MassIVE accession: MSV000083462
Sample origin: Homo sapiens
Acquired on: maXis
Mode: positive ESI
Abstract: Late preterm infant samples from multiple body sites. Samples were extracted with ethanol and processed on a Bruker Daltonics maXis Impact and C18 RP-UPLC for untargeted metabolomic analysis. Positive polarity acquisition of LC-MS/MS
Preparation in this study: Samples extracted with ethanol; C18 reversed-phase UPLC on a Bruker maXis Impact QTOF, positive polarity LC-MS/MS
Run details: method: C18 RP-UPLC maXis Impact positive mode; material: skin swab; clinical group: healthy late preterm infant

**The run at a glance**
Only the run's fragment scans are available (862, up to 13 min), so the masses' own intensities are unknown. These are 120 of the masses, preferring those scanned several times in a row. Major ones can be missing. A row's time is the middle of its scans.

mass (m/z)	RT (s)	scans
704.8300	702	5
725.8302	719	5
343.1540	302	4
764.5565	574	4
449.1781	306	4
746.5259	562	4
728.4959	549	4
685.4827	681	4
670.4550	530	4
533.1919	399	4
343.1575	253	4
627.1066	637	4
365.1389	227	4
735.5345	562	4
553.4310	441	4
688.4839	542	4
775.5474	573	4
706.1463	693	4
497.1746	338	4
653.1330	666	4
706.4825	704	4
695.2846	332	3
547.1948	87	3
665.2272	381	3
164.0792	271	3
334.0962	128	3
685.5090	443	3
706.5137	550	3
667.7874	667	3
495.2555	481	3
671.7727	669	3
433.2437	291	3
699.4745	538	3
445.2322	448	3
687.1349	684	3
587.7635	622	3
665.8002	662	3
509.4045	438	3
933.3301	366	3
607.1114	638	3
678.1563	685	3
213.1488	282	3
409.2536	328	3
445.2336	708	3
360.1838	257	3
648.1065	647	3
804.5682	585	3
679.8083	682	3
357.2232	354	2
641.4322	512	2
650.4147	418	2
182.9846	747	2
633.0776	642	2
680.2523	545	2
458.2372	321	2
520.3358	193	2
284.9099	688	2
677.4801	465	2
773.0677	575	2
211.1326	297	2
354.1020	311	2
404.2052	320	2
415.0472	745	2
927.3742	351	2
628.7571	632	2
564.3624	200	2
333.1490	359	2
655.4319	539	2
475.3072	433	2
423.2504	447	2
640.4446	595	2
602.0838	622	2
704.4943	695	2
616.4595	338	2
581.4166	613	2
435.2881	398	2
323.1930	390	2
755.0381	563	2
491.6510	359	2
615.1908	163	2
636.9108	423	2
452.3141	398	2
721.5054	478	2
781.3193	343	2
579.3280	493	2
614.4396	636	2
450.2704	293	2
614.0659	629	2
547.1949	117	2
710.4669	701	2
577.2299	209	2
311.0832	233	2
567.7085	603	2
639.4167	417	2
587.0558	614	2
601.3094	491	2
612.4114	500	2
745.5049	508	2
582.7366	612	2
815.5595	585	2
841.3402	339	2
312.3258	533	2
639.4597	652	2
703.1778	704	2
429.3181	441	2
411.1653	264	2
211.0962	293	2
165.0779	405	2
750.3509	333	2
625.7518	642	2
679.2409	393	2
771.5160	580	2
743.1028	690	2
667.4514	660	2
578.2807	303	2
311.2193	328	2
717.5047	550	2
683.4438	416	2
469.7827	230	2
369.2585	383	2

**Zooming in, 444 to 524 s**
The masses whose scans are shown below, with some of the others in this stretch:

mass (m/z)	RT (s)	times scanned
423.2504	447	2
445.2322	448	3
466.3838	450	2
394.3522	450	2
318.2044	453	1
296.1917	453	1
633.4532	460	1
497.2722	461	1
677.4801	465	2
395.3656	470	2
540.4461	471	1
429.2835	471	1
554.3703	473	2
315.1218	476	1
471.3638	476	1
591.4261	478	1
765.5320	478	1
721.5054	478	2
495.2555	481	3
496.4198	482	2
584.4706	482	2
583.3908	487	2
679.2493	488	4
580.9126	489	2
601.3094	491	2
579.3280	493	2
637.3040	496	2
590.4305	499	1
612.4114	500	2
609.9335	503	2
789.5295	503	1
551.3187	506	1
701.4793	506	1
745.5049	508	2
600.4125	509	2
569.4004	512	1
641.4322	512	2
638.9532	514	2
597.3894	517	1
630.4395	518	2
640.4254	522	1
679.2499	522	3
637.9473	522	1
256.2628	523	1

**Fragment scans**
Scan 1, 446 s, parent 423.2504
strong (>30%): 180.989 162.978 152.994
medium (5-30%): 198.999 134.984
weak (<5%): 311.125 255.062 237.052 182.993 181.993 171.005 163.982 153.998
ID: Tentatively dibutyl 2-dibutoxyphosphorylbutanedioate, CCCCOC(=O)CC(C(=O)OCCCC)P(=O)(OCCCC)OCCCC (C20H39O7P, [M+H]+). This scan alone may not settle the call.
Ranked candidates for C20H39O7P [M+H]+: dibutyl 2-dibutoxyphosphorylbutanedioate, CCCCOC(=O)CC(C(=O)OCCCC)P(=O)(OCCCC)OCCCC: 0.57; other: 0.43
Fragment ions: 237.052 = C8H14O6P+; 198.999 = C4H8O7P+; 180.989 = C4H6O6P+; 162.978 = C4H4O5P+; 152.994 = C3H6O5P+; 134.984 = C3H4O4P+

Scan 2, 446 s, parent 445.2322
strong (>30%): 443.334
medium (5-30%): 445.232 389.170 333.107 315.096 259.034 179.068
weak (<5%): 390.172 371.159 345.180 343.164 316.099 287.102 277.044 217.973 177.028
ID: Elutes with scan 1, and together they fit one molecule, C20H39O7P, as [M+H]+ there and [M+Na]+ here. That would make the ion C20H39NaO7P+.

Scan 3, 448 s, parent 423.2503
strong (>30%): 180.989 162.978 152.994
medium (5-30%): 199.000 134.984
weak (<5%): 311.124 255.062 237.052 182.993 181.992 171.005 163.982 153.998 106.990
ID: Tentatively dibutyl 2-dibutoxyphosphorylbutanedioate, CCCCOC(=O)CC(C(=O)OCCCC)P(=O)(OCCCC)OCCCC (C20H39O7P, [M+H]+). This scan alone may not settle the call.
Ranked candidates for C20H39O7P [M+H]+: dibutyl 2-dibutoxyphosphorylbutanedioate, CCCCOC(=O)CC(C(=O)OCCCC)P(=O)(OCCCC)OCCCC: 0.57; other: 0.43
Fragment ions: 237.052 = C8H14O6P+; 199.000 = C4H8O7P+; 180.989 = C4H6O6P+; 162.978 = C4H4O5P+; 152.994 = C3H6O5P+; 134.984 = C3H4O4P+

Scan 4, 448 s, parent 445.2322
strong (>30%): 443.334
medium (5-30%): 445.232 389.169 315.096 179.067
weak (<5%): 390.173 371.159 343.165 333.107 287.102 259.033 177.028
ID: Elutes with scan 1, and the two masses fit one molecule, C20H39O7P, as [M+H]+ there and [M+Na]+ here. The ion is then C20H39NaO7P+.

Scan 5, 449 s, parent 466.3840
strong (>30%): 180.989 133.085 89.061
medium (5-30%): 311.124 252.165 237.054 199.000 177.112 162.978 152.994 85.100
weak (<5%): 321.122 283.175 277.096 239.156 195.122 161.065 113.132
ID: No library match. Formula: undetermined. Fragments with one fitting formula: 89.061 C4H9O2+, 85.100 C6H13+. Possible markers: 89.061 (polyethylene glycol unit).

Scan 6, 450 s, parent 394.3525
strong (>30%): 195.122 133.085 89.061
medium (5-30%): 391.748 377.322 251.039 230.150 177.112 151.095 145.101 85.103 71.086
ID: Likely formula C21H44O5 ([M+NH4]+, ion C21H48NO5+). Class: Organooxygen compounds. This scan alone may not settle the call.
Ranked candidates for C21H44O5 [M+NH4]+: 2-[2-[2-(2-tridecoxyethoxy)ethoxy]ethoxy]ethanol, CCCCCCCCCCCCCOCCOCCOCCOCCO: 0.12; 2-[2-[2-(2-tridecan-7-yloxyethoxy)ethoxy]ethoxy]ethanol, CCCCCCC(CCCCCC)OCCOCCOCCOCCO: 0.06; CCCCCCCCCCCC(C)OCCOCCOCCOCCO (in silico): 0.04; other: 0.78
Fragment ions: 195.122 = C8H19O5+; 151.095 = C6H15O4+; 145.101 = C11H13+; 85.103 = C6H13+; 71.086 = C5H11+

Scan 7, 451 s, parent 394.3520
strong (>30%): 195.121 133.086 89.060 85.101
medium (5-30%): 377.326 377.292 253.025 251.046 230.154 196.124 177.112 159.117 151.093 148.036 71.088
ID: Likely formula C21H44O5 ([M+NH4]+, ion C21H48NO5+). Class: Organooxygen compounds. This scan alone may not settle the call.
Ranked candidates for C21H44O5 [M+NH4]+: 2-[2-[2-(2-tridecoxyethoxy)ethoxy]ethoxy]ethanol, CCCCCCCCCCCCCOCCOCCOCCOCCO: 0.12; 2-[2-[2-(2-tridecan-7-yloxyethoxy)ethoxy]ethoxy]ethanol, CCCCCCC(CCCCCC)OCCOCCOCCOCCO: 0.06; CCCCCCCCCCCC(C)OCCOCCOCCOCCO (in silico): 0.04; other: 0.78
Fragment ions: 377.326 = C21H45O5+; 195.121 = C8H19O5+; 159.117 = C12H15+; 85.101 = C6H13+

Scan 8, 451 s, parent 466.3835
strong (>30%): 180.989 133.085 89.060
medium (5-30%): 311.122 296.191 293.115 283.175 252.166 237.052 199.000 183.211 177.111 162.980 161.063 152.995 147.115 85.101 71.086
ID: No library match. Formula: undetermined. Fragments with one fitting formula: 89.060 C4H9O2+, 85.101 C6H13+, 71.086 C5H11+. Possible markers: 89.060 (polyethylene glycol unit).

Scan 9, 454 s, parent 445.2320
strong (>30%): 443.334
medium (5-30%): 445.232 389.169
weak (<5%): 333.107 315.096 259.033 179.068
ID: Comes out with scan 1, and the two masses fit one molecule, C20H39O7P, as [M+H]+ there and [M+Na]+ here. That would make the ion C20H39NaO7P+.

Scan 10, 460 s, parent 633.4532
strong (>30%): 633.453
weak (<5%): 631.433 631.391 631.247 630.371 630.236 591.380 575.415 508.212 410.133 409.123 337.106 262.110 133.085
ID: Ion formula probably C32H66NaO10+. Another ion of the same compound would help confirm this.

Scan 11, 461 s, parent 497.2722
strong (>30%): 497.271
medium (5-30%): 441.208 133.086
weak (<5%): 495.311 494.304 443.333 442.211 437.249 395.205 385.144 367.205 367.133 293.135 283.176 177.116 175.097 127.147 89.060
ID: Ion formula probably C24H42NaO9+. This scan alone may not settle the call.
Fragment ions: 497.271 = C24H42NaO9+ (precursor); 441.208 = C20H34NaO9+; 437.249 = C22H38NaO7+; 385.144 = C16H26NaO9+; 367.205 = C18H32NaO6+; 367.133 = C16H24NaO8+; 293.135 = C14H22NaO5+; 283.176 = C12H27O7+; 175.097 = C8H15O4+; 133.086 = C6H13O3+; 127.147 = C9H19+; 89.060 = C4H9O2+

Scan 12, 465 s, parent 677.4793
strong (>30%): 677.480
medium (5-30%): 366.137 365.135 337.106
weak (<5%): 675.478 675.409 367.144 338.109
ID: Ion formula probably C34H70NaO11+. Another ion of the same compound would help confirm this.

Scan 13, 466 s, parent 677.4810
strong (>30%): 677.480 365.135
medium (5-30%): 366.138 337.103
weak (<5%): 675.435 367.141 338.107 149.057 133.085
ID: Ion formula probably C34H70NaO11+. Another ion of the same compound would help confirm this.

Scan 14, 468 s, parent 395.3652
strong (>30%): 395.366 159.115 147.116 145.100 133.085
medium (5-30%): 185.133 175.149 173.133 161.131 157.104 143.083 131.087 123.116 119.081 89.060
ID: Ion formula probably C29H47+. Class: Steroids and steroid derivatives. This scan alone may not settle the call.
Fragment ions: 395.366 = C29H47+ (precursor); 185.133 = C14H17+; 175.149 = C13H19+; 173.133 = C13H17+; 159.115 = C12H15+; 147.116 = C11H15+; 145.100 = C11H13+; 131.087 = C10H11+; 123.116 = C9H15+

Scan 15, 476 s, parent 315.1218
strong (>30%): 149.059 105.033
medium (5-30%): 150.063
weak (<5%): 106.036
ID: [M+H]+ of C18H18O5, probably Diethylene glycol dibenzoate, O=C(OCCOCCOC(=O)c1ccccc1)c1ccccc1. This scan alone may not settle the call.
Ranked candidates for C18H18O5 [M+H]+: Diethylene glycol dibenzoate, O=C(OCCOCCOC(=O)c1ccccc1)c1ccccc1: 0.82; other: 0.18
Fragment ions: 149.059 = C9H9O2+ (*CCOC(=O)c1ccccc1); 105.033 = C7H5O+ benzoyl

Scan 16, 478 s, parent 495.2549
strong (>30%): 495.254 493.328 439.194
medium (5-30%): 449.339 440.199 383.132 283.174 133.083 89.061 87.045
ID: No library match. Formula: undetermined. Precursor loses C4H8 to 439.194. Fragments with one fitting formula: 89.061 C4H9O2+, 87.045 C4H7O2+. Possible markers: 89.061 (polyethylene glycol unit).

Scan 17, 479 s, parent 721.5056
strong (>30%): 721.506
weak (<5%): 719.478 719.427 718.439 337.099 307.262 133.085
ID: Ion formula probably C36H74NaO12+. Another ion of the same compound would help confirm this.

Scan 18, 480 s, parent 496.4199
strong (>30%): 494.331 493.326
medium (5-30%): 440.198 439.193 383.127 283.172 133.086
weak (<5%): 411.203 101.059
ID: Ion formula probably C26H58NO7+. This scan alone may not settle the call. Some main peaks are unassigned, so the spectrum may be mixed.

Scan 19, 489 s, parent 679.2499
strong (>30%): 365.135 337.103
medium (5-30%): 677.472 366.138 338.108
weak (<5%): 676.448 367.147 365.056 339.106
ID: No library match. Tentative formulas, best first: C29H43O18+ 0.10.

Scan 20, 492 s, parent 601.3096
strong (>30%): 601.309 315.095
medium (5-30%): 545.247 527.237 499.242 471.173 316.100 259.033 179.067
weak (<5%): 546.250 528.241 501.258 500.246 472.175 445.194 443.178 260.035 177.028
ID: Likely formula C28H51O10P ([M+Na]+, ion C28H51NaO10P+).
Fragment ions: 601.309 = C28H51NaO10P+ (precursor); 545.247 = C24H43NaO10P+; 527.237 = C24H41NaO9P+; 471.173 = C20H33NaO9P+; 443.178 = C19H33NaO8P+; 179.067 = C8H12NaO3+; 177.028 = C4H11NaO4P+

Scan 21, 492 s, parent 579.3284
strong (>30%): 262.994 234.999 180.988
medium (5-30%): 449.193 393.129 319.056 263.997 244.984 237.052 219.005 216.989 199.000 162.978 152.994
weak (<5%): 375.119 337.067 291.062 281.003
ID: Appears at about the same time as scan 20, and together they fit one molecule, C28H51O10P, as [M+Na]+ there and [M+H]+ here. The ion is then C28H52O10P+.
Fragment ions: 449.193 = C20H34O9P+; 393.129 = C16H26O9P+; 262.994 = C8H8O8P+; 244.984 = C8H6O7P+; 237.052 = C8H14O6P+; 234.999 = C7H8O7P+; 219.005 = C7H8O6P+; 216.989 = C7H6O6P+; 199.000 = C4H8O7P+; 180.988 = C4H6O6P+; 162.978 = C4H4O5P+; 152.994 = C3H6O5P+

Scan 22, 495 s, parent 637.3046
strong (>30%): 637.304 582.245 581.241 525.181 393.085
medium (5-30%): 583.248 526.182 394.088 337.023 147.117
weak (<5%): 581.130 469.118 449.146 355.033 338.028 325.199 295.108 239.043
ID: Ion formula probably C33H51O8P2+.
Ranked candidates for C33H50O8P2 [M+H]+: CC(C)(C)c1ccc(OP2(=O)OCC3(CO2)COP(=O)(Oc2ccc(C(C)(C)C)cc2C(C)(C)C)OC3)c(C(C)(C)C)c1: 0.47; other: 0.53
Fragment ions: 637.304 = C33H51O8P2+ (precursor); 581.241 = C29H43O8P2+; 525.181 = C25H35O8P2+; 469.118 = C21H27O8P2+; 393.085 = C15H23O8P2+; 147.117 = C11H15+

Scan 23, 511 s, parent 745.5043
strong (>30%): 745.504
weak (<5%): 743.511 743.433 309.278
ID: The ion is C38H74NaO12+. Another ion of the same compound would help confirm this.

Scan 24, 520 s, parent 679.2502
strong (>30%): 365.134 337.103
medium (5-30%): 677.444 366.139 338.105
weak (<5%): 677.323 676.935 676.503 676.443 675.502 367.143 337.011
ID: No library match. Tentative formulas, best first: C40H39O10+ 0.08.

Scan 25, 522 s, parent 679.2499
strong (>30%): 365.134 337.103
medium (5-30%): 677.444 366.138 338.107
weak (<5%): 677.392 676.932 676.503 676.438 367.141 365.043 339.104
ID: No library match. Tentative formulas, best first: C29H43O18+ 0.10.

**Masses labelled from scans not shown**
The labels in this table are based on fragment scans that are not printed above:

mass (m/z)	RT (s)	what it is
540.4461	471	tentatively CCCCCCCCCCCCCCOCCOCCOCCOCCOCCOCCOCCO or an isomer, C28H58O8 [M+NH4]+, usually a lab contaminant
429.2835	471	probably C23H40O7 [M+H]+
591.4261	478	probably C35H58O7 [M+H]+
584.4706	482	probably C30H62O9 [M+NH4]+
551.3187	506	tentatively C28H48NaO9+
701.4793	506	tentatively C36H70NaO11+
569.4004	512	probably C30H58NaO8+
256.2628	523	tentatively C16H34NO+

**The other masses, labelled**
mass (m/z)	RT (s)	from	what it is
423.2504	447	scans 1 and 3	tentatively dibutyl 2-dibutoxyphosphorylbutanedioate, C20H39O7P [M+H]+, usually a lab contaminant
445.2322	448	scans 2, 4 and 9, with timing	probably [M+Na]+ of the molecule that gives 423.2504 (tentatively dibutyl 2-dibutoxyphosphorylbutanedioate), usually a lab contaminant
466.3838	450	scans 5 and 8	unlabelled
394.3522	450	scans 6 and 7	probably C21H44O5 [M+NH4]+
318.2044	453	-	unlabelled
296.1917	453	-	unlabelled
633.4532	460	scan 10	tentatively C32H66NaO10+
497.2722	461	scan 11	tentatively C24H42NaO9+
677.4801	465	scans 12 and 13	tentatively C34H70NaO11+
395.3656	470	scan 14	tentatively C29H47+
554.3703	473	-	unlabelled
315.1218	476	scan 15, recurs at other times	likely Diethylene glycol dibenzoate, C18H18O5 [M+H]+, usually a lab contaminant (perhaps background, or a peak's tail)
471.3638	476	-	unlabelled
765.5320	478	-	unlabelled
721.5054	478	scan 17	tentatively C36H74NaO12+
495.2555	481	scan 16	unlabelled
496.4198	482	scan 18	tentatively C26H58NO7+ (the spectrum may be mixed)
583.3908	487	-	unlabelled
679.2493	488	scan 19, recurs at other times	unlabelled (perhaps background, or a peak's tail)
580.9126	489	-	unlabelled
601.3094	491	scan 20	probably C28H51O10P [M+Na]+
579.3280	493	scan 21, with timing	probably [M+H]+ of the molecule that gives 601.3094 (C28H51O10P)
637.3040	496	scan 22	tentatively C33H51O8P2+
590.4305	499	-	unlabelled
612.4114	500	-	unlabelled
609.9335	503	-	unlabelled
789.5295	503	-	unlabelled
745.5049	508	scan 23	probably C38H74NaO12+
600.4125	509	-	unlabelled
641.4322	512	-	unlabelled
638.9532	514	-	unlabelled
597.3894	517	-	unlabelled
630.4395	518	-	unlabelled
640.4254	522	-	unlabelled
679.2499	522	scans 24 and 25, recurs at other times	unlabelled (perhaps background, or a peak's tail)
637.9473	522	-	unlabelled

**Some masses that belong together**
- At 447 s, 2 masses probably come from one molecule, tentatively dibutyl 2-dibutoxyphosphorylbutanedioate (C20H39O7P), usually a lab contaminant: 423.2504 [M+H]+ and 445.2322 [M+Na]+.
- At 491 s, 2 masses probably come from one molecule, C28H51O10P: 601.3094 [M+Na]+ and 579.3280 [M+H]+.